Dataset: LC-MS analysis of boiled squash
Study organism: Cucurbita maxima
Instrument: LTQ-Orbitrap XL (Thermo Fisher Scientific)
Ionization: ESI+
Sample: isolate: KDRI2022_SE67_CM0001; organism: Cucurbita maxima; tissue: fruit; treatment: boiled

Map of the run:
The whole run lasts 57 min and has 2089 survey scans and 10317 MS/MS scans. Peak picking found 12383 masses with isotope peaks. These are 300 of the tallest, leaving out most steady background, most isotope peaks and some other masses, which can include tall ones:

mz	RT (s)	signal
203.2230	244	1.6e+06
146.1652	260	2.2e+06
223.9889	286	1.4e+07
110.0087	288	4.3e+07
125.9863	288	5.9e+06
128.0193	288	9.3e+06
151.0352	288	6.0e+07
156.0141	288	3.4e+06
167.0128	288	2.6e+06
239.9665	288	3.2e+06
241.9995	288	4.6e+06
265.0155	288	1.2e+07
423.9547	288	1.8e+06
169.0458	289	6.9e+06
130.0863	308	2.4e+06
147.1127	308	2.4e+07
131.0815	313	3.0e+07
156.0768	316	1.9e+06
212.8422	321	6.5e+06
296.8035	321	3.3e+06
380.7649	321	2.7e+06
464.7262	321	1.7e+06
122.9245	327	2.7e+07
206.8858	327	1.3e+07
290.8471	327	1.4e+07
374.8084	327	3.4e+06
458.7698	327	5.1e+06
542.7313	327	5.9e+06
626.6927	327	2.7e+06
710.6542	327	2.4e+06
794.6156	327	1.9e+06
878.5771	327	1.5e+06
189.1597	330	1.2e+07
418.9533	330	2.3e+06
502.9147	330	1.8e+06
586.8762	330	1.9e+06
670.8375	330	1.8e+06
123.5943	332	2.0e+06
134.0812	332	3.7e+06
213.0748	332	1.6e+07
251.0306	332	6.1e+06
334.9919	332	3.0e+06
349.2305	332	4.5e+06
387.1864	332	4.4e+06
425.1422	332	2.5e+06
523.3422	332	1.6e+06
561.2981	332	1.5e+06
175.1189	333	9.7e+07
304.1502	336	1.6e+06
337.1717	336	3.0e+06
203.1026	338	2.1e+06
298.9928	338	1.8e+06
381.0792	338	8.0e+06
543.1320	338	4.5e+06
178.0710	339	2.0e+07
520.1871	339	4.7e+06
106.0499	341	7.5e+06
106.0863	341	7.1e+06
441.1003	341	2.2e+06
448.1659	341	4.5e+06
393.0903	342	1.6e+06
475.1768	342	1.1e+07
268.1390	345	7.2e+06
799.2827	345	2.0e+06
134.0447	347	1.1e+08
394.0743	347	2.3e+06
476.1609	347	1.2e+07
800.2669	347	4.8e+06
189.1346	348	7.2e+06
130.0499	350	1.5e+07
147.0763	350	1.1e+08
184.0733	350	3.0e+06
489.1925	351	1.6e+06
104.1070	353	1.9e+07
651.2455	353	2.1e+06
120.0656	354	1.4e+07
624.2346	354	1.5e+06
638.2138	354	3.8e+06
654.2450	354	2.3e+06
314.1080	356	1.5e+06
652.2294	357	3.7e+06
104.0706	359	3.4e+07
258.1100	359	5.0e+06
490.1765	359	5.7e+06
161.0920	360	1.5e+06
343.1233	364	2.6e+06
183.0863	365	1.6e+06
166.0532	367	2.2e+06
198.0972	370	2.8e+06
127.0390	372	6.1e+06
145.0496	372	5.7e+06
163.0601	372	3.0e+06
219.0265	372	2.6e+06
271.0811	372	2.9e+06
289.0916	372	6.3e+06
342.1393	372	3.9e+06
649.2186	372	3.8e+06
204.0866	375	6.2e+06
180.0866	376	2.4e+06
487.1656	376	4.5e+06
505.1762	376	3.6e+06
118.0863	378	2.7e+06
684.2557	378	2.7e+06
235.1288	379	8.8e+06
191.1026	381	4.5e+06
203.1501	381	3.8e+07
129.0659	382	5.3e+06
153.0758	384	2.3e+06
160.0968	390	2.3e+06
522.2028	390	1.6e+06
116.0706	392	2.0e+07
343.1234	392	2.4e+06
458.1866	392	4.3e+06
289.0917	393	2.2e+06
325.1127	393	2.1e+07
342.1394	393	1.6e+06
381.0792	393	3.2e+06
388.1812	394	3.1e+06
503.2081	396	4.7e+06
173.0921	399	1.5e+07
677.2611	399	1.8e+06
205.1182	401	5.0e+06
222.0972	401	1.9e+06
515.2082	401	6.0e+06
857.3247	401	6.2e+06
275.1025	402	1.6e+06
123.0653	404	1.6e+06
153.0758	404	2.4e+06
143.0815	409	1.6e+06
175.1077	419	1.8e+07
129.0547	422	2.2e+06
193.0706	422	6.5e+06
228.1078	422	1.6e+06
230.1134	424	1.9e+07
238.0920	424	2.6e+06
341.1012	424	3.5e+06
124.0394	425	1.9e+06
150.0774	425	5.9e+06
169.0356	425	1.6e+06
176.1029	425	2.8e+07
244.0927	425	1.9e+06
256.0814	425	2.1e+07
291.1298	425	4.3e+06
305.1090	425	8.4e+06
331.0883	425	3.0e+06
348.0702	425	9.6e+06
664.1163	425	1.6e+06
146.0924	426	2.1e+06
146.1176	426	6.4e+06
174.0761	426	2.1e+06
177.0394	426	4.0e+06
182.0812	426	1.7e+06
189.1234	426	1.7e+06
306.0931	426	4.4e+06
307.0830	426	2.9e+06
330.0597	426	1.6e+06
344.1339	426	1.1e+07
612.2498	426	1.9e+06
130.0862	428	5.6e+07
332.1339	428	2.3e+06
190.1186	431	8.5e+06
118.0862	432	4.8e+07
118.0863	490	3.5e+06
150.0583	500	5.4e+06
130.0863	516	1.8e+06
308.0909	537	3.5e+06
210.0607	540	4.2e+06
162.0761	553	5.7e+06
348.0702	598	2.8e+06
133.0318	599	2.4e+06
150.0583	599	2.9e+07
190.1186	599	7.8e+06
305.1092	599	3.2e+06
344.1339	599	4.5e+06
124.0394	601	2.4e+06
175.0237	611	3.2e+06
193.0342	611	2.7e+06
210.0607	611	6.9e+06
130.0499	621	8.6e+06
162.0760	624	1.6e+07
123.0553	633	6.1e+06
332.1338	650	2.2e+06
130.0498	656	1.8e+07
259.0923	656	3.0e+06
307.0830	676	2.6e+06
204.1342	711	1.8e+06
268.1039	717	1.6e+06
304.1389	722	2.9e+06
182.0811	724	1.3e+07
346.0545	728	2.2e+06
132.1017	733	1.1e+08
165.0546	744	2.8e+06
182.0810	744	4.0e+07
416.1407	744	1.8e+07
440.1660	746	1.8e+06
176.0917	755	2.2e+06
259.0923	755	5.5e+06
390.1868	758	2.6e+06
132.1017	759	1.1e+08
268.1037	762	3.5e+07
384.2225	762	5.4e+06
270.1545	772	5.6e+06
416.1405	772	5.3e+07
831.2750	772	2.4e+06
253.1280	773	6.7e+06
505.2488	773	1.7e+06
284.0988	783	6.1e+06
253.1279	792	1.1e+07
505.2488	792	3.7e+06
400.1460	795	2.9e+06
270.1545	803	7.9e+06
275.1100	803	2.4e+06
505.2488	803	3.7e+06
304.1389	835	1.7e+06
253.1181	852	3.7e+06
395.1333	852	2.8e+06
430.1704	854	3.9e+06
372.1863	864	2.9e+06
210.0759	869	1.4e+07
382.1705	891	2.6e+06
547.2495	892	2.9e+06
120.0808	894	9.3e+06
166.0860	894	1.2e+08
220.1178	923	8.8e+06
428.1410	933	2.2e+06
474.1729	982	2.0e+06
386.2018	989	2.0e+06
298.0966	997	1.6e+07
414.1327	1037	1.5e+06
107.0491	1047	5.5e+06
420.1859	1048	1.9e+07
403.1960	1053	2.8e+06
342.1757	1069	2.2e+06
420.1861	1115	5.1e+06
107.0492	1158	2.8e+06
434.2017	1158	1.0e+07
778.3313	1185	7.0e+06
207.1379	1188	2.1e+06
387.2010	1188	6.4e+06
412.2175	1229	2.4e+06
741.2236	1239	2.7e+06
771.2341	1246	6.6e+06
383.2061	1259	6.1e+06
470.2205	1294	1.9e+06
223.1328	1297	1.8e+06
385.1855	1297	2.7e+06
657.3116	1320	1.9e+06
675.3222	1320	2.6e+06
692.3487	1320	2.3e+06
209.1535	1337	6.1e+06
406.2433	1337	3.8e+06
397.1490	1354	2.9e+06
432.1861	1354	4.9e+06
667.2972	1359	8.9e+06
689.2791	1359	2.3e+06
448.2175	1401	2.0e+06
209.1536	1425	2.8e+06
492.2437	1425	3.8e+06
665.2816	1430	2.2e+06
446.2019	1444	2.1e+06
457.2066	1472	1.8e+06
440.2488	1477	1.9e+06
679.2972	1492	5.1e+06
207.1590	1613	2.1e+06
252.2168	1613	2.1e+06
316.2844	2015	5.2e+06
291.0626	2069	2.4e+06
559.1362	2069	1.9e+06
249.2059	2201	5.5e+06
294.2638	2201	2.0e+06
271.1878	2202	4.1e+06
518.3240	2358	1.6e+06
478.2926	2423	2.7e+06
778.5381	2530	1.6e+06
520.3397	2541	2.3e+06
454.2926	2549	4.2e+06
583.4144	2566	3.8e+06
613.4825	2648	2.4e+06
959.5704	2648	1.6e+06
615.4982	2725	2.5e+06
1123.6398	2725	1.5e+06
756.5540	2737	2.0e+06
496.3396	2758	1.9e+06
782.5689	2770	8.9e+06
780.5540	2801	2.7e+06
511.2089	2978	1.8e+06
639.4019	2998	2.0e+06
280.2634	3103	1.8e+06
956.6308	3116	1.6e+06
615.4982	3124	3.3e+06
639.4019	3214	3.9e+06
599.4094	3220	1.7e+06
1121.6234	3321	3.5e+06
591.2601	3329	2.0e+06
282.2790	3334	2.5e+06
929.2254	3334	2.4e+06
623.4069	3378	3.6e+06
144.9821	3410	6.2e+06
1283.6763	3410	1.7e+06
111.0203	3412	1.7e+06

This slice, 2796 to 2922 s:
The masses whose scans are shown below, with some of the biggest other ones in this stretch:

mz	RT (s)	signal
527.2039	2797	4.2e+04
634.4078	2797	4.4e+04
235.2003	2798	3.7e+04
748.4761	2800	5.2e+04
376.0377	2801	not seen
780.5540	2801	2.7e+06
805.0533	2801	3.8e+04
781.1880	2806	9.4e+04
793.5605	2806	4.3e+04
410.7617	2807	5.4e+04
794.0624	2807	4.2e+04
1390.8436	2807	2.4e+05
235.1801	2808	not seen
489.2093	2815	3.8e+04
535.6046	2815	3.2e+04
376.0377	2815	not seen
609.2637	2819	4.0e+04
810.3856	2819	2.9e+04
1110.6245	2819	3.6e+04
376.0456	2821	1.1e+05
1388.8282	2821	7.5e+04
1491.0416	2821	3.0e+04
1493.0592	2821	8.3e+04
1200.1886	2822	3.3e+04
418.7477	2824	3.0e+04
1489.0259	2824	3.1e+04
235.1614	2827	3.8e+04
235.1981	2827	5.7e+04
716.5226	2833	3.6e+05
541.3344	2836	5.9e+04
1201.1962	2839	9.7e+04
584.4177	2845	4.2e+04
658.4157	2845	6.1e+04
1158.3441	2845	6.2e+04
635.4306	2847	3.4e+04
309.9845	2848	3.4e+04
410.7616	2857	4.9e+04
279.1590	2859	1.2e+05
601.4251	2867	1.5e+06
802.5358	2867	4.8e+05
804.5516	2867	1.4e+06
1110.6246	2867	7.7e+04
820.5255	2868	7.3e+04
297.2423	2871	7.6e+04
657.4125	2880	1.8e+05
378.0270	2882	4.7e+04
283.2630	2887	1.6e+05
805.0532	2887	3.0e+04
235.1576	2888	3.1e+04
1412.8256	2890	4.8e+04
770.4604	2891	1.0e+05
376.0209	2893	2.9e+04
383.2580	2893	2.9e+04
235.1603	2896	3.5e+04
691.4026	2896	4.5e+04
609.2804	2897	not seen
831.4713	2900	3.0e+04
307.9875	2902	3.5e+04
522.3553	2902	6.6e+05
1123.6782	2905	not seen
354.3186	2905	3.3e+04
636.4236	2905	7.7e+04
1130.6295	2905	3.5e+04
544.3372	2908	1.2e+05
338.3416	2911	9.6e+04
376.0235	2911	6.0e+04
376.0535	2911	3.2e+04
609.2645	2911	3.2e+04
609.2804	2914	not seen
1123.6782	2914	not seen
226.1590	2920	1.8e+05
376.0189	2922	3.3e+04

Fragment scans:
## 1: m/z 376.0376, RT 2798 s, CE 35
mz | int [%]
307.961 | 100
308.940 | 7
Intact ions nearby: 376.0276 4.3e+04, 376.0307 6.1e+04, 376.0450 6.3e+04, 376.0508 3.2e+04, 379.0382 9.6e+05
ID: Ion formula probably C15H17Cl3N3O2+. This scan alone may not settle the call. Some main peaks are unassigned, so the spectrum may be mixed.

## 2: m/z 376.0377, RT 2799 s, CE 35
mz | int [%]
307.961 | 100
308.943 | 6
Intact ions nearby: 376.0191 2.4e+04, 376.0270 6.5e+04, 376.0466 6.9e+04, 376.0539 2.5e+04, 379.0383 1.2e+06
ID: Ion formula probably C15H17Cl3N3O2+. This scan alone may not settle the call. Some main peaks are unassigned, so the spectrum may be mixed.

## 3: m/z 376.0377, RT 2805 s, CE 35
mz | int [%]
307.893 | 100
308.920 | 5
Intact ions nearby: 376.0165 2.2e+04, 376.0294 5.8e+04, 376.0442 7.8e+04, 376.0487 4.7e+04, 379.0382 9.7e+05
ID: Ion formula probably C15H17Cl3N3O2+. This scan alone may not settle the call. Some main peaks are unassigned, so the spectrum may be mixed.

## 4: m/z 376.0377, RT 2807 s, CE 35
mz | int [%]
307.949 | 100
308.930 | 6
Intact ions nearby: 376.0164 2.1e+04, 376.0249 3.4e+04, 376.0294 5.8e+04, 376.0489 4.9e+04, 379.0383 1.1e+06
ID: Ion formula probably C15H17Cl3N3O2+. This scan alone may not settle the call. Some main peaks are unassigned, so the spectrum may be mixed.

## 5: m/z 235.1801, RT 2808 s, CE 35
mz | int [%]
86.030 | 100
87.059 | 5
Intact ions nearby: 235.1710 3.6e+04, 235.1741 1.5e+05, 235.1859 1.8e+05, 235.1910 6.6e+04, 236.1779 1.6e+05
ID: Ion formula probably C14H23N2O+. Some main peaks are unassigned, so the spectrum may be mixed.

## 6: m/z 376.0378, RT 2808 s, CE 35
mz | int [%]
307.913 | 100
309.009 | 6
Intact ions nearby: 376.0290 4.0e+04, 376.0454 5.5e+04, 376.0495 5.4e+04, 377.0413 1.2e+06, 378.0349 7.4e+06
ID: Ion formula probably C15H17Cl3N3O2+. This scan alone may not settle the call. Some main peaks are unassigned, so the spectrum may be mixed.

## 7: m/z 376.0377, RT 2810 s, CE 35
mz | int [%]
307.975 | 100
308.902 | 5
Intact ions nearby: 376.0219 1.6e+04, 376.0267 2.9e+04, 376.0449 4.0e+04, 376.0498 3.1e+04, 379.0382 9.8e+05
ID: Likely Prochloraz, CCCN(CCOc1c(Cl)cc(Cl)cc1Cl)C(=O)n1ccnc1 (C15H16Cl3N3O2, [M+H]+). This scan alone may not settle the call.
Ranked candidates for C15H16Cl3N3O2 [M+H]+: Prochloraz, CCCN(CCOc1c(Cl)cc(Cl)cc1Cl)C(=O)n1ccnc1: 83% | none of these: 17%
Peak assignments: 307.975 C10H9Cl3N3O2+

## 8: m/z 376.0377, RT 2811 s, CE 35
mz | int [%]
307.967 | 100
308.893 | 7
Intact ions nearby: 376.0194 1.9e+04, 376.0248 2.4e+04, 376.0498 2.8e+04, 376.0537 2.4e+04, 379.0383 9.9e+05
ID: Likely Prochloraz, CCCN(CCOc1c(Cl)cc(Cl)cc1Cl)C(=O)n1ccnc1 (C15H16Cl3N3O2, [M+H]+). This scan alone may not settle the call.
Ranked candidates for C15H16Cl3N3O2 [M+H]+: Prochloraz, CCCN(CCOc1c(Cl)cc(Cl)cc1Cl)C(=O)n1ccnc1: 83% | none of these: 17%

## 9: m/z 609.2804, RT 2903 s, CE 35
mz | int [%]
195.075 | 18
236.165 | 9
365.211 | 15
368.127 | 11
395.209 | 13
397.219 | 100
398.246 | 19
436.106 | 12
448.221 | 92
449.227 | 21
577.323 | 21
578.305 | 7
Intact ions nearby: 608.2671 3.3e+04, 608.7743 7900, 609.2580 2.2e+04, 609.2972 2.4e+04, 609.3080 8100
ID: Ion formula probably C33H41N2O9+.
Peak assignments: 449.227 C23H33N2O7+ | 436.106 C23H18NO8+ | 398.246 C28H32NO+ | 365.211 C24H29O3+ | 236.165 C14H22NO2+ | 195.075 C9H11N2O3+

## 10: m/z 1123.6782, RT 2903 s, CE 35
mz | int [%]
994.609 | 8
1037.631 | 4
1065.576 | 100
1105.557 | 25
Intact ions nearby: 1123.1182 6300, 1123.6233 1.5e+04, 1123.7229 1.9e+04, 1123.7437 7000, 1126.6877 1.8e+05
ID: Ion formula probably C60H92N8NaO11+. This scan alone may not settle the call. Some main peaks are unassigned, so the spectrum may be mixed.

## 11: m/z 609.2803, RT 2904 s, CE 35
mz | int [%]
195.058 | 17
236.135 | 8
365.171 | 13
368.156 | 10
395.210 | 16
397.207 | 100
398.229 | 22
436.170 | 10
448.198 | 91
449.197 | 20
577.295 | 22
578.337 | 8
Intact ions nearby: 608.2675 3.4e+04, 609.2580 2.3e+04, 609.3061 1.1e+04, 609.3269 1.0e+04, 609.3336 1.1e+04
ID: [M+H]+ of C33H40N2O9; best candidate, uncertain: Reserpine, COC(=O)C1C2CC3c4[nH]c5cc(OC)ccc5c4CCN3CC2CC(OC(=O)c2cc(OC)c(OC)c(OC)c2)C1OC.
Ranked candidates for C33H40N2O9 [M+H]+: Reserpine, COC(=O)C1C2CC3c4[nH]c5cc(OC)ccc5c4CCN3CC2CC(OC(=O)c2cc(OC)c(OC)c(OC)c2)C1OC: 56% | Methoserpidine, COC(=O)C1C2CC3c4[nH]c5ccc(OC)cc5c4CCN3CC2CC(OC(=O)c2cc(OC)c(OC)c(OC)c2)C1OC: 19% | COC(=O)C1C2CC3c4[nH]c5cc(CO)ccc5c4CCN3CC2CC(OC(=O)c2cc(OC)c(OC)c(OC)c2)C1OC: 3% | none of these: 22%
Peak assignments: 449.197 C27H29O6+ | 448.198 C23H30NO8+ | 365.171 C18H25N2O6+

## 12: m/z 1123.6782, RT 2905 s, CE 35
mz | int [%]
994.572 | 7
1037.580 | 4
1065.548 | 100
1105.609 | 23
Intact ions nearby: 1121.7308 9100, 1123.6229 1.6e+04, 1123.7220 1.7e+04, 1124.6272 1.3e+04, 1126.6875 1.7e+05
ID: Ion formula probably C60H92N8NaO11+. This scan alone may not settle the call. Some main peaks are unassigned, so the spectrum may be mixed.

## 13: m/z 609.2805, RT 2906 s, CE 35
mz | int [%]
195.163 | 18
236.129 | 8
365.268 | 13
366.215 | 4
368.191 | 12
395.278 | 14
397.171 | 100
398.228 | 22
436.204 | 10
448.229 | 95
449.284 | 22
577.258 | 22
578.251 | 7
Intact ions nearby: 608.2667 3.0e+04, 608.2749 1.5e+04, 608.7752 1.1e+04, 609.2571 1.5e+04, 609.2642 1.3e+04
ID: [M+H]+ of C33H40N2O9; best candidate, uncertain: Reserpine, COC(=O)C1C2CC3c4[nH]c5cc(OC)ccc5c4CCN3CC2CC(OC(=O)c2cc(OC)c(OC)c(OC)c2)C1OC. This scan alone may not settle the call.
Ranked candidates for C33H40N2O9 [M+H]+: Reserpine, COC(=O)C1C2CC3c4[nH]c5cc(OC)ccc5c4CCN3CC2CC(OC(=O)c2cc(OC)c(OC)c(OC)c2)C1OC: 52% | Methoserpidine, COC(=O)C1C2CC3c4[nH]c5ccc(OC)cc5c4CCN3CC2CC(OC(=O)c2cc(OC)c(OC)c(OC)c2)C1OC: 15% | COC(=O)C1C2CC3c4[nH]c5cc(CO)ccc5c4CCN3CC2CC(OC(=O)c2cc(OC)c(OC)c(OC)c2)C1OC: 3% | none of these: 30%
Peak assignments: 577.258 C32H37N2O8+ | 449.284 C28H37N2O3+ | 368.191 C15H30NO9+ | 236.129 C13H18NO3+

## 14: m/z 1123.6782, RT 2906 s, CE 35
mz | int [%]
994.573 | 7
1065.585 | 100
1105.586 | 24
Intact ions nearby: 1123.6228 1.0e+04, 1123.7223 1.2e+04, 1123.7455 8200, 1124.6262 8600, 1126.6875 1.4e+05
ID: Ion formula probably C60H92N8NaO11+. This scan alone may not settle the call. Some main peaks are unassigned, so the spectrum may be mixed.

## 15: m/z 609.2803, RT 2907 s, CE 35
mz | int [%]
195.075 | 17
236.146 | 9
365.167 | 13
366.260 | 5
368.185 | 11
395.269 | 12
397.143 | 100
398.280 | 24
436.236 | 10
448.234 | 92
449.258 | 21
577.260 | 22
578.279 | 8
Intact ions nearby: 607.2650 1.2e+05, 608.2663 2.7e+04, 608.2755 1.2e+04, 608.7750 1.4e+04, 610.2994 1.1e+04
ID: Likely Reserpine, COC(=O)C1C2CC3c4[nH]c5cc(OC)ccc5c4CCN3CC2CC(OC(=O)c2cc(OC)c(OC)c(OC)c2)C1OC or a close isomer (C33H40N2O9, [M+H]+). This scan alone may not settle the call.
Ranked candidates for C33H40N2O9 [M+H]+: Reserpine, COC(=O)C1C2CC3c4[nH]c5cc(OC)ccc5c4CCN3CC2CC(OC(=O)c2cc(OC)c(OC)c(OC)c2)C1OC: 40% | Methoserpidine, COC(=O)C1C2CC3c4[nH]c5ccc(OC)cc5c4CCN3CC2CC(OC(=O)c2cc(OC)c(OC)c(OC)c2)C1OC: 13% | none of these: 47%
Peak assignments: 577.260 C32H37N2O8+ | 448.234 C24H34NO7+ | 397.143 C21H21N2O6+ | 395.269 C25H35N2O2+ | 368.185 C22H26NO4+ | 195.075 C9H11N2O3+

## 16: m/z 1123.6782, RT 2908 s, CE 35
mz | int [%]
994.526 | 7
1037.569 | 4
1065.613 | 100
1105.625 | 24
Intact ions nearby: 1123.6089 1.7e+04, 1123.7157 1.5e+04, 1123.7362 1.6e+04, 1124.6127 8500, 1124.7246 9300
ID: [M+Na]+ of C60H92N8O11; a weak lead is Aureobasidin A, CCC(C)C1NC(=O)C2CCCN2C(=O)C(Cc2ccccc2)N(C)C(=O)C(Cc2ccccc2)NC(=O)C(C(C)C)N(C)C(=O)C(C(C)CC)OC(=O)C(C(C)(C)O)N(C)C(=O)C(CC(C)C)NC(=O)C(C(C)C)N(C)C1=O or something close to it. This scan alone may not settle the call.
Peak assignments: 1037.569 C54H78N8NaO11+ | 994.526 C52H73N7NaO11+

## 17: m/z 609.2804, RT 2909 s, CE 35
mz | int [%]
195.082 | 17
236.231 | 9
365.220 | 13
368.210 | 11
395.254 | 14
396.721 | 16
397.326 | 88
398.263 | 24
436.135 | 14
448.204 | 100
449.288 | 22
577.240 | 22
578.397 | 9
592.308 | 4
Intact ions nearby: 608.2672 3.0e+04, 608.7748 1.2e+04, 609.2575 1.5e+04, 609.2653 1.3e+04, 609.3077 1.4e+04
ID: [M+H]+ of C33H40N2O9; best candidate, uncertain: Reserpine, COC(=O)C1C2CC3c4[nH]c5cc(OC)ccc5c4CCN3CC2CC(OC(=O)c2cc(OC)c(OC)c(OC)c2)C1OC. This scan alone may not settle the call.
Ranked candidates for C33H40N2O9 [M+H]+: Reserpine, COC(=O)C1C2CC3c4[nH]c5cc(OC)ccc5c4CCN3CC2CC(OC(=O)c2cc(OC)c(OC)c(OC)c2)C1OC: 58% | Methoserpidine, COC(=O)C1C2CC3c4[nH]c5ccc(OC)cc5c4CCN3CC2CC(OC(=O)c2cc(OC)c(OC)c(OC)c2)C1OC: 21% | none of these: 21%
Peak assignments: 436.135 C24H22NO7+ | 395.254 C21H35N2O5+ | 195.082 C14H11O+

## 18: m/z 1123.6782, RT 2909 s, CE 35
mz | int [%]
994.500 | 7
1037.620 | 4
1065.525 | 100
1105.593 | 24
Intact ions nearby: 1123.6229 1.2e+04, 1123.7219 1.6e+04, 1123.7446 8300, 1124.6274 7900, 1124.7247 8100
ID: Ion formula probably C60H92N8NaO11+. This scan alone may not settle the call. Some main peaks are unassigned, so the spectrum may be mixed.

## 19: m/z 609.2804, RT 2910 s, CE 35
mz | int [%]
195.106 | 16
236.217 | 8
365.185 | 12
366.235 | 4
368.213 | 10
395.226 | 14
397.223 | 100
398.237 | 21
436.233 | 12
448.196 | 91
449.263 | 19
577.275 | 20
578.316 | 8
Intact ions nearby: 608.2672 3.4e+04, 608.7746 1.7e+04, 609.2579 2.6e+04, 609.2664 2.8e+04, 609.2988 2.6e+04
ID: [M+H]+ of C33H40N2O9; best candidate, uncertain: Reserpine, COC(=O)C1C2CC3c4[nH]c5cc(OC)ccc5c4CCN3CC2CC(OC(=O)c2cc(OC)c(OC)c(OC)c2)C1OC.
Ranked candidates for C33H40N2O9 [M+H]+: Reserpine, COC(=O)C1C2CC3c4[nH]c5cc(OC)ccc5c4CCN3CC2CC(OC(=O)c2cc(OC)c(OC)c(OC)c2)C1OC: 62% | Methoserpidine, COC(=O)C1C2CC3c4[nH]c5ccc(OC)cc5c4CCN3CC2CC(OC(=O)c2cc(OC)c(OC)c(OC)c2)C1OC: 25% | none of these: 13%
Peak assignments: 448.196 C23H30NO8+ | 436.233 C23H34NO7+ | 397.223 C21H33O7+ | 365.185 C22H25N2O3+

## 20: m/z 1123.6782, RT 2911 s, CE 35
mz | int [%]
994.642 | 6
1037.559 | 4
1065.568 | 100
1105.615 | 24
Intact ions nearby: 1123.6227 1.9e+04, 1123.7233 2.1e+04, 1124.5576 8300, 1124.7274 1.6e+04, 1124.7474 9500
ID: Ion formula probably C60H92N8NaO11+. This scan alone may not settle the call. Some main peaks are unassigned, so the spectrum may be mixed.

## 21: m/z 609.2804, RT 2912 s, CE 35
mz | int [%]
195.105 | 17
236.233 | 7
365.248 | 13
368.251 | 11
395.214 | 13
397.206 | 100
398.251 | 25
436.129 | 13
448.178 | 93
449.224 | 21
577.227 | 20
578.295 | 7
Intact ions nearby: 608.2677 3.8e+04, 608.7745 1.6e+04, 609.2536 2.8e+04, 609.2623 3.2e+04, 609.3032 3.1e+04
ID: [M+H]+ of C33H40N2O9; best candidate, uncertain: Reserpine, COC(=O)C1C2CC3c4[nH]c5cc(OC)ccc5c4CCN3CC2CC(OC(=O)c2cc(OC)c(OC)c(OC)c2)C1OC.
Ranked candidates for C33H40N2O9 [M+H]+: Reserpine, COC(=O)C1C2CC3c4[nH]c5cc(OC)ccc5c4CCN3CC2CC(OC(=O)c2cc(OC)c(OC)c(OC)c2)C1OC: 56% | Methoserpidine, COC(=O)C1C2CC3c4[nH]c5ccc(OC)cc5c4CCN3CC2CC(OC(=O)c2cc(OC)c(OC)c(OC)c2)C1OC: 7% | none of these: 37%
Peak assignments: 449.224 C30H29N2O2+ | 448.178 C26H26NO6+ | 365.248 C25H33O2+

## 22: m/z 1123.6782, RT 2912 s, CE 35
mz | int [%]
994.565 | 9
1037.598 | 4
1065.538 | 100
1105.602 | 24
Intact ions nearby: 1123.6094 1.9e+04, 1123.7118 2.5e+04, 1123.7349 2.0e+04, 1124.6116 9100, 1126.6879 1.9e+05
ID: Ion formula probably C60H92N8NaO11+. This scan alone may not settle the call. Some main peaks are unassigned, so the spectrum may be mixed.

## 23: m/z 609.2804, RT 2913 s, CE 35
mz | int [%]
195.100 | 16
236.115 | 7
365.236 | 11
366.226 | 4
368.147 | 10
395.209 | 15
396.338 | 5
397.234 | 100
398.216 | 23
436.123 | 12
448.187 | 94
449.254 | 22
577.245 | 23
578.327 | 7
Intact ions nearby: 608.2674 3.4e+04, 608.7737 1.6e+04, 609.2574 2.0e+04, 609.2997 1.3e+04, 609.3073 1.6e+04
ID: [M+H]+ of C33H40N2O9; best candidate, uncertain: Reserpine, COC(=O)C1C2CC3c4[nH]c5cc(OC)ccc5c4CCN3CC2CC(OC(=O)c2cc(OC)c(OC)c(OC)c2)C1OC. This scan alone may not settle the call.
Ranked candidates for C33H40N2O9 [M+H]+: Reserpine, COC(=O)C1C2CC3c4[nH]c5cc(OC)ccc5c4CCN3CC2CC(OC(=O)c2cc(OC)c(OC)c(OC)c2)C1OC: 52% | Methoserpidine, COC(=O)C1C2CC3c4[nH]c5ccc(OC)cc5c4CCN3CC2CC(OC(=O)c2cc(OC)c(OC)c(OC)c2)C1OC: 6% | none of these: 42%
Peak assignments: 449.254 C25H37O7+ | 398.216 C20H32NO7+ | 368.147 C21H22NO5+ | 366.226 C20H32NO5+ | 195.100 C11H15O3+

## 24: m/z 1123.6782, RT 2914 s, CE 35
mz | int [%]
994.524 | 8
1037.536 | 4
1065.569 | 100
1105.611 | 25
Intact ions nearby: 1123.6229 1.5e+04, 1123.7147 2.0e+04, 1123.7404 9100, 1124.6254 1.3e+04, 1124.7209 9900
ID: Ion formula probably C60H92N8NaO11+. This scan alone may not settle the call. Some main peaks are unassigned, so the spectrum may be mixed.

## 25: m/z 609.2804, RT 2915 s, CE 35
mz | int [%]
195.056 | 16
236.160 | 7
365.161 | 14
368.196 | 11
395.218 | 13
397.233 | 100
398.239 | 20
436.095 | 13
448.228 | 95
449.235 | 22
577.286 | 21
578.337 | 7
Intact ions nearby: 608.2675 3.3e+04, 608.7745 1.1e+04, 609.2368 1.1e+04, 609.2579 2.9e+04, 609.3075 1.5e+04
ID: [M+H]+ of C33H40N2O9; best candidate, uncertain: Reserpine, COC(=O)C1C2CC3c4[nH]c5cc(OC)ccc5c4CCN3CC2CC(OC(=O)c2cc(OC)c(OC)c(OC)c2)C1OC. This scan alone may not settle the call.
Ranked candidates for C33H40N2O9 [M+H]+: Reserpine, COC(=O)C1C2CC3c4[nH]c5cc(OC)ccc5c4CCN3CC2CC(OC(=O)c2cc(OC)c(OC)c(OC)c2)C1OC: 58% | Methoserpidine, COC(=O)C1C2CC3c4[nH]c5ccc(OC)cc5c4CCN3CC2CC(OC(=O)c2cc(OC)c(OC)c(OC)c2)C1OC: 7% | none of these: 35%
Peak assignments: 448.228 C31H30NO2+ | 397.233 C20H33N2O6+ | 395.218 C20H31N2O6+ | 365.161 C19H25O7+ | 195.056 C12H7N2O+

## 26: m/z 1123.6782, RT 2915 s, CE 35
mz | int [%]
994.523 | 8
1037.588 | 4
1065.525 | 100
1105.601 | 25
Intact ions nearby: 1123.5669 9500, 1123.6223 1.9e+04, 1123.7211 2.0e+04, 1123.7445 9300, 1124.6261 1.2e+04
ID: Ion formula probably C60H92N8NaO11+. This scan alone may not settle the call. Some main peaks are unassigned, so the spectrum may be mixed.

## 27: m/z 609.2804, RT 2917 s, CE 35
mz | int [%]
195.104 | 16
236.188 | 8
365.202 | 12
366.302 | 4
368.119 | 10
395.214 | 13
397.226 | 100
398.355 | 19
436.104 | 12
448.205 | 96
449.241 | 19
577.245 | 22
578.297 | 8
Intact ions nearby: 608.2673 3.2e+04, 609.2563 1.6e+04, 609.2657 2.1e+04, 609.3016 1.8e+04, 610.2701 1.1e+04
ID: [M+H]+ of C33H40N2O9; best candidate, uncertain: Reserpine, COC(=O)C1C2CC3c4[nH]c5cc(OC)ccc5c4CCN3CC2CC(OC(=O)c2cc(OC)c(OC)c(OC)c2)C1OC.
Ranked candidates for C33H40N2O9 [M+H]+: Reserpine, COC(=O)C1C2CC3c4[nH]c5cc(OC)ccc5c4CCN3CC2CC(OC(=O)c2cc(OC)c(OC)c(OC)c2)C1OC: 56% | Methoserpidine, COC(=O)C1C2CC3c4[nH]c5ccc(OC)cc5c4CCN3CC2CC(OC(=O)c2cc(OC)c(OC)c(OC)c2)C1OC: 20% | none of these: 24%
Peak assignments: 436.104 C23H18NO8+ | 365.202 C26H25N2+

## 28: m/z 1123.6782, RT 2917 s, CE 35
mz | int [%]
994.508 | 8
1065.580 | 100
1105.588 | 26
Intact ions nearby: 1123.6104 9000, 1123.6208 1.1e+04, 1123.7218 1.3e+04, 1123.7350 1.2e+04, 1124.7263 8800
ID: Ion formula probably C60H92N8NaO11+. This scan alone may not settle the call. Some main peaks are unassigned, so the spectrum may be mixed.

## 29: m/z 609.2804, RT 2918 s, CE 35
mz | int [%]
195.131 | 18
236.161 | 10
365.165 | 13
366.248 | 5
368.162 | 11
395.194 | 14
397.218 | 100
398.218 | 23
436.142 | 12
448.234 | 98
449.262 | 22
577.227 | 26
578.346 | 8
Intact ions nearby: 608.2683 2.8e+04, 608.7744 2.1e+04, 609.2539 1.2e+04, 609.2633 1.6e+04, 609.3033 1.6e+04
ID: Ion formula probably C33H41N2O9+.
Peak assignments: 448.234 C24H34NO7+ | 436.142 C24H22NO7+ | 398.218 C20H32NO7+ | 395.194 C23H27N2O4+

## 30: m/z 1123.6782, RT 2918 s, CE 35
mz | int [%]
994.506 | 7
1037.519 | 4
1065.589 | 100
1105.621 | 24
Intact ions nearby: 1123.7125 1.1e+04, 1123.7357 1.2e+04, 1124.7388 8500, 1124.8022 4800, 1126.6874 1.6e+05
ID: Ion formula probably C60H92N8NaO11+. This scan alone may not settle the call. Some main peaks are unassigned, so the spectrum may be mixed.

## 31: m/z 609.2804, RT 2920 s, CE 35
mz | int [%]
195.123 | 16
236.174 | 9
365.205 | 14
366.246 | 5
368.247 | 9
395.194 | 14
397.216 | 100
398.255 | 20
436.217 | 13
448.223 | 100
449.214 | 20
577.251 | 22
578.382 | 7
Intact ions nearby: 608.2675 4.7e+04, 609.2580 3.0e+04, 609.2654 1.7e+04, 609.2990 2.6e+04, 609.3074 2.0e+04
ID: [M+H]+ of C33H40N2O9; best candidate, uncertain: Reserpine, COC(=O)C1C2CC3c4[nH]c5cc(OC)ccc5c4CCN3CC2CC(OC(=O)c2cc(OC)c(OC)c(OC)c2)C1OC.
Ranked candidates for C33H40N2O9 [M+H]+: Reserpine, COC(=O)C1C2CC3c4[nH]c5cc(OC)ccc5c4CCN3CC2CC(OC(=O)c2cc(OC)c(OC)c(OC)c2)C1OC: 56% | Methoserpidine, COC(=O)C1C2CC3c4[nH]c5ccc(OC)cc5c4CCN3CC2CC(OC(=O)c2cc(OC)c(OC)c(OC)c2)C1OC: 6% | none of these: 38%
Peak assignments: 577.251 C32H37N2O8+ | 195.123 C8H19O5+

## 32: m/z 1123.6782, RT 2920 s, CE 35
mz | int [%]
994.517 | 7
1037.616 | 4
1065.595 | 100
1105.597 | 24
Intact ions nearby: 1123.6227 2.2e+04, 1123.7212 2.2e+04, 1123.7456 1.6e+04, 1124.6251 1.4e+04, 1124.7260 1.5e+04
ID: [M+Na]+ of C60H92N8O11; a weak lead is Aureobasidin A, CCC(C)C1NC(=O)C2CCCN2C(=O)C(Cc2ccccc2)N(C)C(=O)C(Cc2ccccc2)NC(=O)C(C(C)C)N(C)C(=O)C(C(C)CC)OC(=O)C(C(C)(C)O)N(C)C(=O)C(CC(C)C)NC(=O)C(C(C)C)N(C)C1=O or something close to it. This scan alone may not settle the call.
Ranked candidates for C60H92N8O11 [M+Na]+: Aureobasidin A, CCC(C)C1NC(=O)C2CCCN2C(=O)C(Cc2ccccc2)N(C)C(=O)C(Cc2ccccc2)NC(=O)C(C(C)C)N(C)C(=O)C(C(C)CC)OC(=O)C(C(C)(C)O)N(C)C(=O)C(CC(C)C)NC(=O)C(C(C)C)N(C)C1=O: 14% | none of these: 86%
Peak assignments: 1065.595 C56H82N8NaO11+

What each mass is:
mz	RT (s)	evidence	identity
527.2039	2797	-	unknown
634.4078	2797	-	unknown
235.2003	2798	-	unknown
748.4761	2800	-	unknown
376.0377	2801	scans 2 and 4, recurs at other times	tentatively C15H17Cl3N3O2+ (the spectrum may be mixed) (not in the survey scan, so doubtful) (perhaps background, or a peak's tail)
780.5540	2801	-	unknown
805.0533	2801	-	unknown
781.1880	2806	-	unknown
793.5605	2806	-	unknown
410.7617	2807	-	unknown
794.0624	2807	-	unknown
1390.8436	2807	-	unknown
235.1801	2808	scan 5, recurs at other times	tentatively C14H23N2O+ (the spectrum may be mixed) (not in the survey scan, so doubtful) (perhaps background, or a peak's tail)
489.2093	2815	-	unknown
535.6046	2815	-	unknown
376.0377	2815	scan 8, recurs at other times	likely Prochloraz, C15H16Cl3N3O2 [M+H]+ (not in the survey scan, so doubtful) (perhaps background, or a peak's tail)
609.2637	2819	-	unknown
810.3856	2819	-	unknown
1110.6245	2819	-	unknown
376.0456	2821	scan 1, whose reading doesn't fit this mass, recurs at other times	unknown (perhaps background, or a peak's tail)
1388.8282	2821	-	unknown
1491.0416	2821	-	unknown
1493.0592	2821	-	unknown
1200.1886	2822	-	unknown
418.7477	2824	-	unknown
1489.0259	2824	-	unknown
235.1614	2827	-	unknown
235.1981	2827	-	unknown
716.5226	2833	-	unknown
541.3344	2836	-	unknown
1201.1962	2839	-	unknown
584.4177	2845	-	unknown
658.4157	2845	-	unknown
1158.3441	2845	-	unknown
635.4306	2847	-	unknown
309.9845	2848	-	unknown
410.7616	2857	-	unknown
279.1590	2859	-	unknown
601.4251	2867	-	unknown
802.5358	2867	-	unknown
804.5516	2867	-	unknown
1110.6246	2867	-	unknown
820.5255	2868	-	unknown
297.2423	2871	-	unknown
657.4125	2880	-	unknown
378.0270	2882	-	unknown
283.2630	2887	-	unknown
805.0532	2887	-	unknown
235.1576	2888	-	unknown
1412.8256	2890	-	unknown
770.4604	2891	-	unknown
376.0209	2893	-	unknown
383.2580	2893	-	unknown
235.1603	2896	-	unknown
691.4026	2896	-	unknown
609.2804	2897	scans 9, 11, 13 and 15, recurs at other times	likely Reserpine or an isomer, C33H40N2O9 [M+H]+, often an added standard (not in the survey scan, so doubtful) (perhaps background, or a peak's tail)
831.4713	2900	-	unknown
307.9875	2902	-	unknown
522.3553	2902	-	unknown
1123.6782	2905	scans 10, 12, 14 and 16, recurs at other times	tentatively Aureobasidin A or an isomer, C60H92N8O11 [M+Na]+ (not in the survey scan, so doubtful) (perhaps background, or a peak's tail)
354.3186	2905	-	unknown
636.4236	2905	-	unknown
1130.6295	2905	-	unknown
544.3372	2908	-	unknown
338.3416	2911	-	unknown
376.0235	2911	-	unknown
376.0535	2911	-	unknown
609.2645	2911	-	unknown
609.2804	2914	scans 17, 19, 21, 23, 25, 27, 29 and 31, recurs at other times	tentatively Reserpine, C33H40N2O9 [M+H]+, often an added standard (not in the survey scan, so doubtful) (perhaps background, or a peak's tail)
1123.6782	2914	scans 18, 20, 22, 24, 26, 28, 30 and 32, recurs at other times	tentatively Aureobasidin A or an isomer, C60H92N8O11 [M+Na]+ (not in the survey scan, so doubtful) (perhaps background, or a peak's tail)
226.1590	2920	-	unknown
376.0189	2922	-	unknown